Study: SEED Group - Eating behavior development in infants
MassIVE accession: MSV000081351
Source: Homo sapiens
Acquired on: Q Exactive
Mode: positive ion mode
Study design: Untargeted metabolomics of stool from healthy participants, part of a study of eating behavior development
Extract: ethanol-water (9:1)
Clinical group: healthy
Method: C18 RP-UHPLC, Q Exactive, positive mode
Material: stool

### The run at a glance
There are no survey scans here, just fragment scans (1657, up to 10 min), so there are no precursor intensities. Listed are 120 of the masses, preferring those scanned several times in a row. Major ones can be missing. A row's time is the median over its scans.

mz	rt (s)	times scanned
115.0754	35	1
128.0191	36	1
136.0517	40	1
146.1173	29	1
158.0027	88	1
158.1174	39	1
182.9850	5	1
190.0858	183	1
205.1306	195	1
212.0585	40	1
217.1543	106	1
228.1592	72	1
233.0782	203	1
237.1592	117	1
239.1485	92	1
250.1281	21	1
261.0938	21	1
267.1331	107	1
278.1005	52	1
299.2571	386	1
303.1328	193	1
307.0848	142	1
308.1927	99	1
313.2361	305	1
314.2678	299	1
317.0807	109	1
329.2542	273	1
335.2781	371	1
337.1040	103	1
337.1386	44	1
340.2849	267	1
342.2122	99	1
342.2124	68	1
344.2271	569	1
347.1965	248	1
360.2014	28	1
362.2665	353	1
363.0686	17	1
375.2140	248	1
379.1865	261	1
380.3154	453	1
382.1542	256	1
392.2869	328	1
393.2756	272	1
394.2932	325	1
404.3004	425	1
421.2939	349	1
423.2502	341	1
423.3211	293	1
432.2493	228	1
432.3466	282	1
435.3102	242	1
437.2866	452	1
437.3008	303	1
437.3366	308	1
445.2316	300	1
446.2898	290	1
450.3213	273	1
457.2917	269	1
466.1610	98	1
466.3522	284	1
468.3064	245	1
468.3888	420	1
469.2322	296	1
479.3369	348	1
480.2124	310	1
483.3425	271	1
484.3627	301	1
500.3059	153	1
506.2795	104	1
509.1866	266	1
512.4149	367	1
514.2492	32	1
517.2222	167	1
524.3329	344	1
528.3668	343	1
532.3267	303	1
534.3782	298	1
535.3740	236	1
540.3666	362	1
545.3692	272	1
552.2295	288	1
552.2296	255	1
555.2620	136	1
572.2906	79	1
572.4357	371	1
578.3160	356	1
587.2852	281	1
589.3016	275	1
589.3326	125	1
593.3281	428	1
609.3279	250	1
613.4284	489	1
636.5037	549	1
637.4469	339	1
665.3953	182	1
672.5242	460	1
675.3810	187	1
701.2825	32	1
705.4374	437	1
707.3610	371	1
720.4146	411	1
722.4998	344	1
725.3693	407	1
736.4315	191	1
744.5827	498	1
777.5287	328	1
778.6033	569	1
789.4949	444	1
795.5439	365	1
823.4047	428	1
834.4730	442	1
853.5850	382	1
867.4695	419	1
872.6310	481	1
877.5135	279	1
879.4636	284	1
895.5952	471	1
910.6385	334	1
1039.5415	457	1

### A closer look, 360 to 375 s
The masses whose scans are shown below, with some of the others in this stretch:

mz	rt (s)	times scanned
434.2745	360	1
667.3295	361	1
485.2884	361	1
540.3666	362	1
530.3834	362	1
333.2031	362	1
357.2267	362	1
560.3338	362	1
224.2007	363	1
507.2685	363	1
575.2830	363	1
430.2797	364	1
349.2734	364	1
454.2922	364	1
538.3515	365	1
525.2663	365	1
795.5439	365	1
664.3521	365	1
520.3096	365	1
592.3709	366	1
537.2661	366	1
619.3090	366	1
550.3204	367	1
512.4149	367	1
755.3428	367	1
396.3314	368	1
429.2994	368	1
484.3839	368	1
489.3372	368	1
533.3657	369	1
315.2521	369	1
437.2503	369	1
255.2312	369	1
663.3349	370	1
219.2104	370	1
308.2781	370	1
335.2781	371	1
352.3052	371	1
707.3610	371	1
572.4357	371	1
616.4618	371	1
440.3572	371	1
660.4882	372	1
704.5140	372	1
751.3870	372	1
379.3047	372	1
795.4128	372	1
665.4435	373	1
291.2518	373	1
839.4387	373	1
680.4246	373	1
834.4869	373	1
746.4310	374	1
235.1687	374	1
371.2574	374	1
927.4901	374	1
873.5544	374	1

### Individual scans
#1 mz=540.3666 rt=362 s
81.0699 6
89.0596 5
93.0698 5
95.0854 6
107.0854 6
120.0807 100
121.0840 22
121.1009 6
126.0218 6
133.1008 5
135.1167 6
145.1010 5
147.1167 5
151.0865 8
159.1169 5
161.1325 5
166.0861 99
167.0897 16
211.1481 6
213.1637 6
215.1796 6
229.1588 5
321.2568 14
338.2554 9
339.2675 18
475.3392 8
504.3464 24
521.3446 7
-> [M+H]+ of C33H49NO5; best candidate, uncertain: Phe-DCA, CC(CCC(=O)NC(Cc1ccccc1)C(=O)O)C1CCC2C3CCC4CC(O)CCC4(C)C3CC(O)C12C. (p = 0.69).
Peaks: 81.0699 = C6H9+; 93.0698 = C7H9+; 95.0854 = C7H11+; 107.0854 = C8H11+; 120.0807 = C8H10N+; 133.1008 = C10H13+; 135.1167 = C10H15+; 145.1010 = C11H13+; 147.1167 = C11H15+; 159.1169 = C12H15+; 161.1325 = C12H17+; 166.0861 = C9H12NO2+; 211.1481 = C16H19+; 213.1637 = C16H21+; 215.1796 = C16H23+; 229.1588 = C16H21O+; 321.2568 = C24H33+; 339.2675 = C24H35O+; 475.3392 = C29H47O5+ loss of C4H3N; 504.3464 = C33H46NO3+ loss of 2 H2O
Structure candidates for C33H49NO5 [M+H]+, most likely first: Phe-DCA, CC(CCC(=O)NC(Cc1ccccc1)C(=O)O)C1CCC2C3CCC4CC(O)CCC4(C)C3CC(O)C12C 69%; Phenylalanine conjugated chenodeoxycholic acid, CC(CCC(=O)NC(Cc1ccccc1)C(=O)O)C1CCC2C3C(O)CC4CC(O)CCC4(C)C3CCC12C 4%; something else 27%

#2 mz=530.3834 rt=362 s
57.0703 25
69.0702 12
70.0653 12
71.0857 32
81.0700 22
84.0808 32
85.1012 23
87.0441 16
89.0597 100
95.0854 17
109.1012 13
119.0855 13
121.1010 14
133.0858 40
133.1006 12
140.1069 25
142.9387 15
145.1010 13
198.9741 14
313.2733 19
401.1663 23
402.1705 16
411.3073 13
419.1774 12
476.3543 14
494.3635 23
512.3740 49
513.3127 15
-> Ion formula probably C32H52NO5+. (p = 0.80).
Peaks: 57.0703 = C4H9+; 69.0702 = C5H9+; 70.0653 = C4H8N+; 71.0857 = C5H11+; 81.0700 = C6H9+; 84.0808 = C5H10N+; 85.1012 = C6H13+; 87.0441 = C4H7O2+; 95.0854 = C7H11+; 109.1012 = C8H13+; 119.0855 = C9H11+; 133.1006 = C10H13+; 140.1069 = C8H14NO+; 145.1010 = C11H13+; 313.2733 = C19H37O3+; 476.3543 = C32H46NO2+ loss of 3 H2O; 494.3635 = C32H48NO3+ loss of 2 H2O; 512.3740 = C32H50NO4+ loss of H2O

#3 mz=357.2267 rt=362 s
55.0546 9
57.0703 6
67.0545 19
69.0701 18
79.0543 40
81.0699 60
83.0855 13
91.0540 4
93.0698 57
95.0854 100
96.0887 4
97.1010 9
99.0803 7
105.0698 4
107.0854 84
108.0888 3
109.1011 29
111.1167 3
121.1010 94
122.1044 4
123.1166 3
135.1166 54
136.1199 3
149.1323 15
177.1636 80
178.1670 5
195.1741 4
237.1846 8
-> Likely formula C19H32O6 ([M+H]+, ion C19H33O6+). (p = 0.98).
Peaks: 55.0546 = C4H7+; 57.0703 = C4H9+; 67.0545 = C5H7+; 69.0701 = C5H9+; 79.0543 = C6H7+; 81.0699 = C6H9+; 83.0855 = C6H11+; 93.0698 = C7H9+; 95.0854 = C7H11+; 97.1010 = C7H13+; 99.0803 = C6H11O+; 105.0698 = C8H9+; 107.0854 = C8H11+; 109.1011 = C8H13+; 135.1166 = C10H15+; 149.1323 = C11H17+; 177.1636 = C13H21+; 237.1846 = C15H25O2+

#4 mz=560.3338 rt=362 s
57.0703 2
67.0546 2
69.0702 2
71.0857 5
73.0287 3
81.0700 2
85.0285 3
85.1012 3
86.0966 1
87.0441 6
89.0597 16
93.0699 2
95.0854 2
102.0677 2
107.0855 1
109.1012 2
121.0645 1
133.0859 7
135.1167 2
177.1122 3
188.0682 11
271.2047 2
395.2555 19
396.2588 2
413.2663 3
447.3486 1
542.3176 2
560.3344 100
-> Ion formula probably C33H47NNaO5+. (p = 0.55).
Peaks: 57.0703 = C4H9+; 67.0546 = C5H7+; 69.0702 = C5H9+; 71.0857 = C5H11+; 73.0287 = C3H5O2+; 81.0700 = C6H9+; 85.0285 = C4H5O2+; 85.1012 = C6H13+; 86.0966 = C5H12N+; 87.0441 = C4H7O2+; 93.0699 = C7H9+; 95.0854 = C7H11+; 107.0855 = C8H11+; 109.1012 = C8H13+; 121.0645 = C8H9O+; 135.1167 = C10H15+; 188.0682 = C9H11NNaO2+; 271.2047 = C19H27O+; 395.2555 = C24H36NaO3+; 560.3344 = precursor

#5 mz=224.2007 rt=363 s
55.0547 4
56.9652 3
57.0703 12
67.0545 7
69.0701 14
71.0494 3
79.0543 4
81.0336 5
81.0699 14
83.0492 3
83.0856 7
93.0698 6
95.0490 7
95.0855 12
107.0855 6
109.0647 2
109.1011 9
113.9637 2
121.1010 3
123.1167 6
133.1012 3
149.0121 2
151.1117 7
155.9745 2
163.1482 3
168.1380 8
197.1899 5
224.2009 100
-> Composition C14H26NO+; not identified further. (p = 1.00).
Peaks: 55.0547 = C4H7+; 57.0703 = C4H9+; 67.0545 = C5H7+; 69.0701 = C5H9+; 71.0494 = C4H7O+; 79.0543 = C6H7+; 81.0336 = C5H5O+; 81.0699 = C6H9+; 83.0492 = C5H7O+; 83.0856 = C6H11+; 93.0698 = C7H9+; 95.0490 = C6H7O+; 95.0855 = C7H11+; 107.0855 = C8H11+; 109.0647 = C7H9O+; 109.1011 = C8H13+; 123.1167 = C9H15+; 151.1117 = C10H15O+ loss of C4H11N; 163.1482 = C12H19+ loss of C2H7NO; 168.1380 = C10H18NO+ loss of C4H8; 197.1899 = C13H25O+ loss of HCN; 224.2009 = precursor

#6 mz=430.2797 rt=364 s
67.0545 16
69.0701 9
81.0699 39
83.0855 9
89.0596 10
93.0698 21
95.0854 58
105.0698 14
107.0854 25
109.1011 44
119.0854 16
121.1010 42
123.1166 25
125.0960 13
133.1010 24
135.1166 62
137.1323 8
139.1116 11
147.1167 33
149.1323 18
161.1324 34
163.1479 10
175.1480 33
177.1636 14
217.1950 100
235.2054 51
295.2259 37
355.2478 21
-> Ion formula probably C22H40NO7+. (p = 0.76).
Peaks: 67.0545 = C5H7+; 69.0701 = C5H9+; 81.0699 = C6H9+; 83.0855 = C6H11+; 89.0596 = C4H9O2+; 93.0698 = C7H9+; 95.0854 = C7H11+; 105.0698 = C8H9+; 107.0854 = C8H11+; 109.1011 = C8H13+; 119.0854 = C9H11+; 123.1166 = C9H15+; 125.0960 = C8H13O+; 133.1010 = C10H13+; 135.1166 = C10H15+; 137.1323 = C10H17+; 139.1116 = C9H15O+; 147.1167 = C11H15+; 149.1323 = C11H17+; 161.1324 = C12H17+; 163.1479 = C12H19+; 175.1480 = C13H19+; 177.1636 = C13H21+; 217.1950 = C16H25+; 235.2054 = C16H27O+; 295.2259 = C18H31O3+; 355.2478 = C20H35O5+ loss of C2H5NO2

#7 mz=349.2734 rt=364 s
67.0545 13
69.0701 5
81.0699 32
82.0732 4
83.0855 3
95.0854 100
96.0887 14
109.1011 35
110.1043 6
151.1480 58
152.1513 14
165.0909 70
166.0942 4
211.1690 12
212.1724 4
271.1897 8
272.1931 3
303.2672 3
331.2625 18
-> Composition C22H37O3+; not identified further. (p = 0.99).
Peaks: 67.0545 = C5H7+; 69.0701 = C5H9+; 81.0699 = C6H9+; 95.0854 = C7H11+; 109.1011 = C8H13+; 151.1480 = C11H19+; 165.0909 = C10H13O2+; 211.1690 = C13H23O2+; 331.2625 = C22H35O2+ loss of H2O

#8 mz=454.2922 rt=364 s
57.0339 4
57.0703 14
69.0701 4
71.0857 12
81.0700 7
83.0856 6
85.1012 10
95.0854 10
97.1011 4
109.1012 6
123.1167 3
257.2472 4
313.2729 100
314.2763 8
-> lysophosphatidylethanolamine; LPE 16:0; C21H44NO7P; [M+H]+.
Peaks: 57.0339 = C3H5O+; 57.0703 = C4H9+; 71.0857 = C5H11+; 81.0700 = C6H9+; 83.0856 = C6H11+; 85.1012 = C6H13+; 95.0854 = C7H11+; 109.1012 = C8H13+; 313.2729 = C19H37O3+

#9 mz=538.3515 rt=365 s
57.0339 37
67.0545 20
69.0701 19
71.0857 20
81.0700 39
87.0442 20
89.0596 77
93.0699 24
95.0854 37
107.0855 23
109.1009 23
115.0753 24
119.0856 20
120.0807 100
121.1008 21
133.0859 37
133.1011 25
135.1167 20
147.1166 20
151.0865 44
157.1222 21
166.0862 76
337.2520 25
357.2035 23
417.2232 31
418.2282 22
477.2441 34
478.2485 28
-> Ion formula probably C33H48NO5+. (p = 0.76).
Peaks: 57.0339 = C3H5O+; 67.0545 = C5H7+; 69.0701 = C5H9+; 71.0857 = C5H11+; 81.0700 = C6H9+; 87.0442 = C4H7O2+; 93.0699 = C7H9+; 95.0854 = C7H11+; 107.0855 = C8H11+; 109.1009 = C8H13+; 115.0753 = C6H11O2+; 119.0856 = C9H11+; 120.0807 = C8H10N+; 133.1011 = C10H13+; 135.1167 = C10H15+; 147.1166 = C11H15+; 157.1222 = C9H17O2+; 166.0862 = C9H12NO2+; 337.2520 = C24H33O+

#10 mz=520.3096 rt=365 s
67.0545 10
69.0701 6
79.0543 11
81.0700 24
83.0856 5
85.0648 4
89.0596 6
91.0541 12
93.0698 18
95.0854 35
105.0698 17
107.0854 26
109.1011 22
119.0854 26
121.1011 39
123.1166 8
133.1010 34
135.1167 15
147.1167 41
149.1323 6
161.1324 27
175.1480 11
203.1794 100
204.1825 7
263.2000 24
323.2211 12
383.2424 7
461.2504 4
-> Level 4: C25H42O10 | [M+NH4]+.
Peaks: 67.0545 = C5H7+; 69.0701 = C5H9+; 79.0543 = C6H7+; 81.0700 = C6H9+; 83.0856 = C6H11+; 85.0648 = C5H9O+; 89.0596 = C4H9O2+; 91.0541 = C7H7+; 93.0698 = C7H9+; 95.0854 = C7H11+; 105.0698 = C8H9+; 107.0854 = C8H11+; 109.1011 = C8H13+; 119.0854 = C9H11+; 123.1166 = C9H15+; 133.1010 = C10H13+; 135.1167 = C10H15+; 147.1167 = C11H15+; 149.1323 = C11H17+; 161.1324 = C12H17+; 175.1480 = C13H19+; 203.1794 = C15H23+; 263.2000 = C17H27O2+; 323.2211 = C19H31O4+; 383.2424 = C21H35O6+

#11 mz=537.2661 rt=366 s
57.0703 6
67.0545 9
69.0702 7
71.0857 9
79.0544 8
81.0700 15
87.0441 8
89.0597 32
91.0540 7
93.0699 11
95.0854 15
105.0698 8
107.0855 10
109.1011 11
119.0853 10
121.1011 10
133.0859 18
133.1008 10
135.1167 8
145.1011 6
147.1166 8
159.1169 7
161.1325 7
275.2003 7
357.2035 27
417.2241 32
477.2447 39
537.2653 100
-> Likely formula C26H42O10 ([M+Na]+, ion C26H42NaO10+). (p = 0.98).
Peaks: 57.0703 = C4H9+; 67.0545 = C5H7+; 69.0702 = C5H9+; 71.0857 = C5H11+; 79.0544 = C6H7+; 81.0700 = C6H9+; 87.0441 = C4H7O2+; 89.0597 = C4H9O2+; 91.0540 = C7H7+; 93.0699 = C7H9+; 95.0854 = C7H11+; 105.0698 = C8H9+; 107.0855 = C8H11+; 109.1011 = C8H13+; 119.0853 = C9H11+; 133.0859 = C6H13O3+; 133.1008 = C10H13+; 135.1167 = C10H15+; 145.1011 = C11H13+; 147.1166 = C11H15+; 159.1169 = C12H15+; 161.1325 = C12H17+; 275.2003 = C18H27O2+; 357.2035 = C20H30NaO4+; 417.2241 = C22H34NaO6+; 477.2447 = C24H38NaO8+ loss of C2H4O2; 537.2653 = precursor

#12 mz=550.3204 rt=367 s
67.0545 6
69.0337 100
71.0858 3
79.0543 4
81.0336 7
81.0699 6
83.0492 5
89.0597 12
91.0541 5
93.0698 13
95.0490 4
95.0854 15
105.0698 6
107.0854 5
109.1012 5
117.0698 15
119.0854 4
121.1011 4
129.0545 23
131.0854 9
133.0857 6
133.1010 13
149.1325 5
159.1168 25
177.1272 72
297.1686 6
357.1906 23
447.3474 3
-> Likely formula C26H44O11 ([M+NH4]+, ion C26H48NO11+). (p = 0.94). Likely class: Carboxylic acids and derivatives.
Peaks: 67.0545 = C5H7+; 69.0337 = C4H5O+; 79.0543 = C6H7+; 81.0336 = C5H5O+; 81.0699 = C6H9+; 83.0492 = C5H7O+; 89.0597 = C4H9O2+; 91.0541 = C7H7+; 93.0698 = C7H9+; 95.0490 = C6H7O+; 95.0854 = C7H11+; 105.0698 = C8H9+; 107.0854 = C8H11+; 109.1012 = C8H13+; 117.0698 = C9H9+; 129.0545 = C6H9O3+; 131.0854 = C10H11+; 133.0857 = C6H13O3+; 133.1010 = C10H13+; 149.1325 = C11H17+; 159.1168 = C12H15+; 177.1272 = C12H17O+; 297.1686 = C16H25O5+; 357.1906 = C18H29O7+

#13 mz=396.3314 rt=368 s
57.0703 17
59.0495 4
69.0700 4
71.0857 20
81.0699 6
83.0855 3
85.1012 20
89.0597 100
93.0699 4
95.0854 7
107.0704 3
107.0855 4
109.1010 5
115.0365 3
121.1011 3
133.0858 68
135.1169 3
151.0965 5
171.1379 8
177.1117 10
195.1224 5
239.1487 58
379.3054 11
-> Likely formula C20H42O6 ([M+NH4]+, ion C20H46NO6+). (p = 0.95).
Peaks: 57.0703 = C4H9+; 59.0495 = C3H7O+; 71.0857 = C5H11+; 81.0699 = C6H9+; 85.1012 = C6H13+; 89.0597 = C4H9O2+; 93.0699 = C7H9+; 95.0854 = C7H11+; 109.1010 = C8H13+; 133.0858 = C6H13O3+; 151.0965 = C6H15O4+; 171.1379 = C10H19O2+; 177.1117 = C8H17O4+; 195.1224 = C8H19O5+; 239.1487 = C10H23O6+; 379.3054 = C20H43O6+ loss of NH3
Structure candidates for C20H42O6 [M+NH4]+, most likely first: 2-[2-[2-[2-(2-decoxyethoxy)ethoxy]ethoxy]ethoxy]ethanol, CCCCCCCCCCOCCOCCOCCOCCOCCO 52%; CCCCC(C)CCCCOCCOCCOCCOCCOCCO 6%; CCCCCCC(C)CCOCCOCCOCCOCCOCCO 5%; CC(C)CCCCCCCOCCOCCOCCOCCOCCO 4%; CCCCCC(C)CCCOCCOCCOCCOCCOCCO 4%; something else 29%

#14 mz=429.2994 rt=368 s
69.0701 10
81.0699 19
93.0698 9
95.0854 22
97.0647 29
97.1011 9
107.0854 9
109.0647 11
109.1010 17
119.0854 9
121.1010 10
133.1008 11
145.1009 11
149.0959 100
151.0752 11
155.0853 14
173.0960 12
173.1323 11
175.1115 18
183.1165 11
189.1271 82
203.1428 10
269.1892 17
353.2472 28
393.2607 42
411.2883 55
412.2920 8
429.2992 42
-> Composition C27H41O4+; not identified further. (p = 0.99).
Peaks: 69.0701 = C5H9+; 81.0699 = C6H9+; 93.0698 = C7H9+; 95.0854 = C7H11+; 97.0647 = C6H9O+; 97.1011 = C7H13+; 107.0854 = C8H11+; 109.0647 = C7H9O+; 109.1010 = C8H13+; 119.0854 = C9H11+; 133.1008 = C10H13+; 145.1009 = C11H13+; 149.0959 = C10H13O+; 151.0752 = C9H11O2+; 155.0853 = C12H11+; 173.0960 = C12H13O+; 173.1323 = C13H17+; 175.1115 = C12H15O+; 183.1165 = C14H15+; 189.1271 = C13H17O+; 203.1428 = C14H19O+; 269.1892 = C19H25O+; 353.2472 = C24H33O2+ loss of C3H8O2; 411.2883 = C27H39O3+ loss of H2O; 429.2992 = precursor

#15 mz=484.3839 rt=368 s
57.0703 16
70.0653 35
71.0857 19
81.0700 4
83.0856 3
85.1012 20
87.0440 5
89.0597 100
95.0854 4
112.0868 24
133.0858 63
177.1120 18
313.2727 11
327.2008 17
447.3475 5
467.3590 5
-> Composition C24H54NO8+; not identified further. (p = 1.00).
Peaks: 57.0703 = C4H9+; 71.0857 = C5H11+; 85.1012 = C6H13+; 87.0440 = C4H7O2+; 89.0597 = C4H9O2+; 95.0854 = C7H11+; 133.0858 = C6H13O3+; 177.1120 = C8H17O4+; 327.2008 = C14H31O8+; 467.3590 = C24H51O8+ loss of NH3

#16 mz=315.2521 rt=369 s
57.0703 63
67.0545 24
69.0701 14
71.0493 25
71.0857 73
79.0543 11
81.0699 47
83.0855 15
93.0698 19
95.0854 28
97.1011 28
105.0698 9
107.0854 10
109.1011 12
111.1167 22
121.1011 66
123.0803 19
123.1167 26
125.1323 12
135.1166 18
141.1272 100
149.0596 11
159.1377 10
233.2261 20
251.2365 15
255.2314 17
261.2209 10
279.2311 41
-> Likely formula C18H34O4 ([M+H]+, ion C18H35O4+). (p = 0.94).
Peaks: 57.0703 = C4H9+; 67.0545 = C5H7+; 69.0701 = C5H9+; 71.0493 = C4H7O+; 71.0857 = C5H11+; 79.0543 = C6H7+; 81.0699 = C6H9+; 83.0855 = C6H11+; 93.0698 = C7H9+; 95.0854 = C7H11+; 97.1011 = C7H13+; 105.0698 = C8H9+; 107.0854 = C8H11+; 109.1011 = C8H13+; 111.1167 = C8H15+; 123.0803 = C8H11O+; 123.1167 = C9H15+; 125.1323 = C9H17+; 135.1166 = C10H15+; 141.1272 = C9H17O+; 159.1377 = C9H19O2+; 233.2261 = C17H29+; 251.2365 = C17H31O+ loss of CH2O2 + H2O; 255.2314 = C16H31O2+ loss of C2H4O2; 261.2209 = C18H29O+ loss of 3 H2O; 279.2311 = C18H31O2+ loss of 2 H2O

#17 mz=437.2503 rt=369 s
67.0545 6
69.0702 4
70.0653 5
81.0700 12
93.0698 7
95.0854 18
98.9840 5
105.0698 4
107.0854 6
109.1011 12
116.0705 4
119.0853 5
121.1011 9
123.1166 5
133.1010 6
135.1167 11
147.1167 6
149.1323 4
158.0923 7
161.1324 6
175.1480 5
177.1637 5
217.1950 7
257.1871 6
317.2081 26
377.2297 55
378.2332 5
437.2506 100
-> Likely formula C22H38O7 ([M+Na]+, ion C22H38NaO7+). (p = 0.96).
Peaks: 67.0545 = C5H7+; 69.0702 = C5H9+; 81.0700 = C6H9+; 93.0698 = C7H9+; 95.0854 = C7H11+; 105.0698 = C8H9+; 107.0854 = C8H11+; 109.1011 = C8H13+; 119.0853 = C9H11+; 123.1166 = C9H15+; 133.1010 = C10H13+; 135.1167 = C10H15+; 147.1167 = C11H15+; 149.1323 = C11H17+; 161.1324 = C12H17+; 175.1480 = C13H19+; 177.1637 = C13H21+; 217.1950 = C16H25+; 257.1871 = C16H26NaO+; 317.2081 = C18H30NaO3+; 377.2297 = C20H34NaO5+ loss of C2H4O2; 437.2506 = precursor

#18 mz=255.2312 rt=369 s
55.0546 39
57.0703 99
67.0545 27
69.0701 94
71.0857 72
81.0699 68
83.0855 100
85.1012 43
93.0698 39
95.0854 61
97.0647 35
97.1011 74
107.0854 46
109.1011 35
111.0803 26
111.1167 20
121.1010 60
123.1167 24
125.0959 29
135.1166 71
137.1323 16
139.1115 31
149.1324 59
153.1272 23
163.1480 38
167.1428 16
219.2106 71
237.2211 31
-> Composition C16H31O2+; not identified further. (p = 1.00). Likely class: Fatty Acyls.
Peaks: 55.0546 = C4H7+; 57.0703 = C4H9+; 67.0545 = C5H7+; 69.0701 = C5H9+; 71.0857 = C5H11+; 81.0699 = C6H9+; 83.0855 = C6H11+; 85.1012 = C6H13+; 93.0698 = C7H9+; 95.0854 = C7H11+; 97.0647 = C6H9O+; 97.1011 = C7H13+; 107.0854 = C8H11+; 109.1011 = C8H13+; 111.0803 = C7H11O+; 111.1167 = C8H15+; 123.1167 = C9H15+; 125.0959 = C8H13O+; 135.1166 = C10H15+; 137.1323 = C10H17+; 139.1115 = C9H15O+; 153.1272 = C10H17O+; 167.1428 = C11H19O+ loss of C5H12O; 219.2106 = C16H27+ loss of 2 H2O; 237.2211 = C16H29O+ loss of H2O

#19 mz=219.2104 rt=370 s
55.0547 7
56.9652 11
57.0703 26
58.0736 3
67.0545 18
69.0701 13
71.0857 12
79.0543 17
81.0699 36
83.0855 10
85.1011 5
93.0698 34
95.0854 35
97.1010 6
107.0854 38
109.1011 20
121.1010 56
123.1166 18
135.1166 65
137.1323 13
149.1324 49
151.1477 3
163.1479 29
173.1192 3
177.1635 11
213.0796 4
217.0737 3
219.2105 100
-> Composition C16H27+; not identified further. (p = 1.00).
Peaks: 55.0547 = C4H7+; 57.0703 = C4H9+; 67.0545 = C5H7+; 69.0701 = C5H9+; 71.0857 = C5H11+; 79.0543 = C6H7+; 81.0699 = C6H9+; 83.0855 = C6H11+; 85.1011 = C6H13+; 93.0698 = C7H9+; 95.0854 = C7H11+; 97.1010 = C7H13+; 107.0854 = C8H11+; 109.1011 = C8H13+; 123.1166 = C9H15+ loss of C7H12; 135.1166 = C10H15+ loss of C6H12; 137.1323 = C10H17+ loss of C6H10; 149.1324 = C11H17+ loss of C5H10; 151.1477 = C11H19+ loss of C5H8; 163.1479 = C12H19+ loss of C4H8; 177.1635 = C13H21+ loss of C3H6; 219.2105 = precursor

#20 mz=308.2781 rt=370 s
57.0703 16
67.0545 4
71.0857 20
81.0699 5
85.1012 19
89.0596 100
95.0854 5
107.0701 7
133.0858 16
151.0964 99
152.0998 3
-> Likely formula C16H34O4 ([M+NH4]+, ion C16H38NO4+). (p = 0.96). Likely class: Organooxygen compounds.
Peaks: 57.0703 = C4H9+; 67.0545 = C5H7+; 71.0857 = C5H11+; 81.0699 = C6H9+; 85.1012 = C6H13+; 95.0854 = C7H11+; 107.0701 = C4H11O3+; 151.0964 = C6H15O4+
Structure candidates for C16H34O4 [M+NH4]+, most likely first: 2-[2-(2-decoxyethoxy)ethoxy]ethanol, CCCCCCCCCCOCCOCCOCCO 49%; 2-[2-[2-(8-methylnonoxy)ethoxy]ethoxy]ethanol, CC(C)CCCCCCCOCCOCCOCCO 14%; 2-[2-[2-(3-methylnonoxy)ethoxy]ethoxy]ethanol, CCCCCCC(C)CCOCCOCCOCCO 6%; 2-[2-[2-(7-methylnonoxy)ethoxy]ethoxy]ethanol, CCC(C)CCCCCCOCCOCCOCCO 4%; something else 27%

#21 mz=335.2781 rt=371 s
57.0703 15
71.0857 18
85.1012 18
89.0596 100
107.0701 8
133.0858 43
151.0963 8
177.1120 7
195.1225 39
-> Tentatively 2-[2-[2-(2-decoxyethoxy)ethoxy]ethoxy]ethanol, CCCCCCCCCCOCCOCCOCCOCCO or a related isomer (C18H38O5, [M+H]+). (p = 0.70).
Peaks: 57.0703 = C4H9+; 71.0857 = C5H11+; 85.1012 = C6H13+; 107.0701 = C4H11O3+; 151.0963 = C6H15O4+; 195.1225 = C8H19O5+

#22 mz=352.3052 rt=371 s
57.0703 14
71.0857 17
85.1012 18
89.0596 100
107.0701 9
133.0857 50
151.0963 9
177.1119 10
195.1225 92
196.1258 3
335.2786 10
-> Elutes with scan 21, and the two masses fit one molecule, C18H38O5, as [M+H]+ there and [M+NH4]+ here. That would make the ion C18H42NO5+.
Peaks: 57.0703 = C4H9+; 71.0857 = C5H11+; 85.1012 = C6H13+; 107.0701 = C4H11O3+; 151.0963 = C6H15O4+; 195.1225 = C8H19O5+; 335.2786 = C18H39O5+ loss of NH3
Structure candidates for C18H38O5 [M+NH4]+, most likely first: 2-[2-[2-(2-decoxyethoxy)ethoxy]ethoxy]ethanol, CCCCCCCCCCOCCOCCOCCOCCO 37%; 2-[2-[2-[2-(8-methylnonoxy)ethoxy]ethoxy]ethoxy]ethanol, CC(C)CCCCCCCOCCOCCOCCOCCO 5%; something else 58%

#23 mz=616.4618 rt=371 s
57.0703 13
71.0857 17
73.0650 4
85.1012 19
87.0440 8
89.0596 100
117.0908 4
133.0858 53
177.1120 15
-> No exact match. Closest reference: Polidocanol, CCCCCCCCCCCCOCCOCCOCCOCCOCCOCCOCCOCCOCCO ([M+NH4]+ 600.4681), shifted by +15.9949 (+O). (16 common, 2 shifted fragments) So [M+NH4]+ of C30H62O11. Suggests an extra oxygen (hydroxylated or oxidized form). Treat the relationship as a lead only.
Peaks: 57.0703 = C4H9+; 71.0857 = C5H11+; 73.0650 = C4H9O+; 85.1012 = C6H13+; 87.0440 = C4H7O2+; 89.0596 = C4H9O2+; 117.0908 = C6H13O2+; 133.0858 = C6H13O3+; 177.1120 = C8H17O4+

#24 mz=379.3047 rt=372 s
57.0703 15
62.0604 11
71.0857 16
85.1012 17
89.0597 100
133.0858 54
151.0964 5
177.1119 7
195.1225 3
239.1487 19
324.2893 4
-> Elutes with scan 13, and the two masses fit one molecule, C20H42O6, as [M+NH4]+ there and [M+H]+ here. Tentatively 2-[2-[2-[2-(2-decoxyethoxy)ethoxy]ethoxy]ethoxy]ethanol, CCCCCCCCCCOCCOCCOCCOCCOCCO or a related isomer (C20H42O6, [M+H]+). (p = 0.62).
Peaks: 57.0703 = C4H9+; 71.0857 = C5H11+; 85.1012 = C6H13+; 89.0597 = C4H9O2+; 133.0858 = C6H13O3+; 151.0964 = C6H15O4+; 177.1119 = C8H17O4+; 239.1487 = C10H23O6+

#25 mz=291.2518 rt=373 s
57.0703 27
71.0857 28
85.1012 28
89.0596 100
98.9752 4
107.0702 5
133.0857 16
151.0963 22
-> Appears at about the same time as scan 20, and together they fit one molecule, C16H34O4, as [M+NH4]+ there and [M+H]+ here. Tentatively 2-[2-(2-decoxyethoxy)ethoxy]ethanol, CCCCCCCCCCOCCOCCOCCO or a related isomer (C16H34O4, [M+H]+). (p = 0.54).
Peaks: 57.0703 = C4H9+; 71.0857 = C5H11+; 85.1012 = C6H13+; 107.0702 = C4H11O3+; 151.0963 = C6H15O4+

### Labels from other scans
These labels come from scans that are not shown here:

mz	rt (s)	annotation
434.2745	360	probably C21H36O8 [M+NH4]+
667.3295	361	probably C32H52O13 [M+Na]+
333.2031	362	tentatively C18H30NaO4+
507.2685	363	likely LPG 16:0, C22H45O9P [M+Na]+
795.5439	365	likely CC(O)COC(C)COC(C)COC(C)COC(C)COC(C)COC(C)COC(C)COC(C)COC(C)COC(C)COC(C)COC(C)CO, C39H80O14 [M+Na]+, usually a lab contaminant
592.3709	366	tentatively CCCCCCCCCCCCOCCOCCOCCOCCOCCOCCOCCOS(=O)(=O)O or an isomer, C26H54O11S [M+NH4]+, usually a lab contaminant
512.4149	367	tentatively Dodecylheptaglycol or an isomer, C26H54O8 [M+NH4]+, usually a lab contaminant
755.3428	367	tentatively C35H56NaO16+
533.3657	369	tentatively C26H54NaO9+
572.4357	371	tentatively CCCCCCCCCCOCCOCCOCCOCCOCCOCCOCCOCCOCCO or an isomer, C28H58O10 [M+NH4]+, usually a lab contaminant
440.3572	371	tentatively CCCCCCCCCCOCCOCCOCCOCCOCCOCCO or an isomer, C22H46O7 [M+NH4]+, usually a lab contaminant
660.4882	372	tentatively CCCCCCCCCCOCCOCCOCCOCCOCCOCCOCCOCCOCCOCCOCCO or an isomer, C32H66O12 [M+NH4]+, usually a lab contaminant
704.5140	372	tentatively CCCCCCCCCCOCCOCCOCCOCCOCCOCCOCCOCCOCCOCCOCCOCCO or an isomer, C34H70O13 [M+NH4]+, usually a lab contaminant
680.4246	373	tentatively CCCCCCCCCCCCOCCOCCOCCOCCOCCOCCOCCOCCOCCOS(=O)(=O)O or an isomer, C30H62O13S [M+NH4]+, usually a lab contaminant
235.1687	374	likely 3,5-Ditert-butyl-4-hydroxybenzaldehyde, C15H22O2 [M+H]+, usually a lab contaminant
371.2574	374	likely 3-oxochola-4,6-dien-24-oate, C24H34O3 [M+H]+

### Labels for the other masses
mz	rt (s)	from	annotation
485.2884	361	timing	probably [M+H]+ of the molecule that gives 507.2685 (likely LPG 16:0)
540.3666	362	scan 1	tentatively Phe-DCA, C33H49NO5 [M+H]+
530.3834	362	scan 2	tentatively C32H52NO5+
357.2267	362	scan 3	probably C19H32O6 [M+H]+
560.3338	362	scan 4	tentatively C33H47NNaO5+
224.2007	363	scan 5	C14H26NO+
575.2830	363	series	probably an ethoxylated polymer, one of a series 44.026 Da apart in neutral mass
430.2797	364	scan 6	tentatively C22H40NO7+
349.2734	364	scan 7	C22H37O3+
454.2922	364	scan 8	LPE 16:0, C21H44NO7P [M+H]+
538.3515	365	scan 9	tentatively C33H48NO5+
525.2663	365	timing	probably [M+Na]+ of the molecule that gives 520.3096 (C25H42O10)
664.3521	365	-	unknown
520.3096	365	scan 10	probably C25H42O10 [M+NH4]+
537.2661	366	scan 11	probably C26H42O10 [M+Na]+
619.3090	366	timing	probably [M+2Na-H]+ of the molecule that gives 592.3709 (tentatively CCCCCCCCCCCCOCCOCCOCCOCCOCCOCCOCCOS(=O)(=O)O or an isomer), usually a lab contaminant
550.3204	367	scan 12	probably C26H44O11 [M+NH4]+
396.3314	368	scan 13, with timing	probably [M+NH4]+ of the molecule that gives 379.3047 (C20H42O6), usually a lab contaminant
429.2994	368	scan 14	C27H41O4+
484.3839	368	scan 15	C24H54NO8+, in a PEG-type series, so probably a contaminant
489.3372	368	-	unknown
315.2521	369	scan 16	probably C18H34O4 [M+H]+
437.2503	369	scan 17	probably C22H38O7 [M+Na]+
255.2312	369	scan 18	C16H31O2+
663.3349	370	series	probably an ethoxylated polymer, one of a series 44.026 Da apart in neutral mass
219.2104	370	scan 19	C16H27+
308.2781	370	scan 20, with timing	probably [M+NH4]+ of the molecule that gives 291.2518 (tentatively 2-[2-(2-decoxyethoxy)ethoxy]ethanol or an isomer), usually a lab contaminant
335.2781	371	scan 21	tentatively 2-[2-[2-(2-decoxyethoxy)ethoxy]ethoxy]ethanol or an isomer, C18H38O5 [M+H]+, usually a lab contaminant
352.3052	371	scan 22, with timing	probably [M+NH4]+ of the molecule that gives 335.2781 (C18H38O5), usually a lab contaminant
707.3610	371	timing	probably [M+2Na-H]+ of the molecule that gives 680.4246 (C30H62O13S), usually a lab contaminant
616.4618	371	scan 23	probably C30H62O11 [M+NH4]+, in a PEG-type series, so probably a contaminant
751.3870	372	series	probably an ethoxylated polymer, one of a series 44.026 Da apart in neutral mass
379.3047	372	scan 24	tentatively 2-[2-[2-[2-(2-decoxyethoxy)ethoxy]ethoxy]ethoxy]ethanol or an isomer, C20H42O6 [M+H]+, usually a lab contaminant
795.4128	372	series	probably an ethoxylated polymer, one of a series 44.026 Da apart in neutral mass
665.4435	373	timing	probably [M+Na]+ of the molecule that gives 660.4882 (tentatively CCCCCCCCCCOCCOCCOCCOCCOCCOCCOCCOCCOCCOCCOCCO or an isomer), usually a lab contaminant
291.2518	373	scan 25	tentatively 2-[2-(2-decoxyethoxy)ethoxy]ethanol or an isomer, C16H34O4 [M+H]+, usually a lab contaminant
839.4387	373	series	probably an ethoxylated polymer, one of a series 44.026 Da apart in neutral mass
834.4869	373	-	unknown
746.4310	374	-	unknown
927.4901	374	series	probably an ethoxylated polymer, one of a series 44.026 Da apart in neutral mass
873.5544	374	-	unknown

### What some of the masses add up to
- At 363 s, 2 masses probably come from one molecule, likely LPG 16:0 (C22H45O9P): 507.2685 [M+Na]+ and 485.2884 [M+H]+.
- At 365 s, 2 masses probably come from one molecule, C25H42O10: 520.3096 [M+NH4]+ and 525.2663 [M+Na]+.
- At 366 s, 2 masses probably come from one molecule, tentatively CCCCCCCCCCCCOCCOCCOCCOCCOCCOCCOCCOS(=O)(=O)O or an isomer (C26H54O11S), usually a lab contaminant: 592.3709 [M+NH4]+ and 619.3090 [M+2Na-H]+.
- At 371 s, 2 masses probably come from one molecule, tentatively 2-[2-[2-(2-decoxyethoxy)ethoxy]ethoxy]ethanol or an isomer (C18H38O5), usually a lab contaminant: 335.2781 [M+H]+ and 352.3052 [M+NH4]+.
- At 372 s, 2 masses probably come from one molecule, tentatively CCCCCCCCCCOCCOCCOCCOCCOCCOCCOCCOCCOCCOCCOCCO or an isomer (C32H66O12), usually a lab contaminant: 660.4882 [M+NH4]+ and 665.4435 [M+Na]+.
- At 372 s, 2 masses probably come from one molecule, tentatively 2-[2-[2-[2-(2-decoxyethoxy)ethoxy]ethoxy]ethoxy]ethanol or an isomer (C20H42O6), usually a lab contaminant: 379.3047 [M+H]+ and 396.3314 [M+NH4]+.
- At 373 s, 2 masses probably come from one molecule, tentatively 2-[2-(2-decoxyethoxy)ethoxy]ethanol or an isomer (C16H34O4), usually a lab contaminant: 291.2518 [M+H]+ and 308.2781 [M+NH4]+.
- At 373 s, 2 masses probably come from one molecule, tentatively CCCCCCCCCCCCOCCOCCOCCOCCOCCOCCOCCOCCOCCOS(=O)(=O)O or an isomer (C30H62O13S), usually a lab contaminant: 680.4246 [M+NH4]+ and 707.3610 [M+2Na-H]+.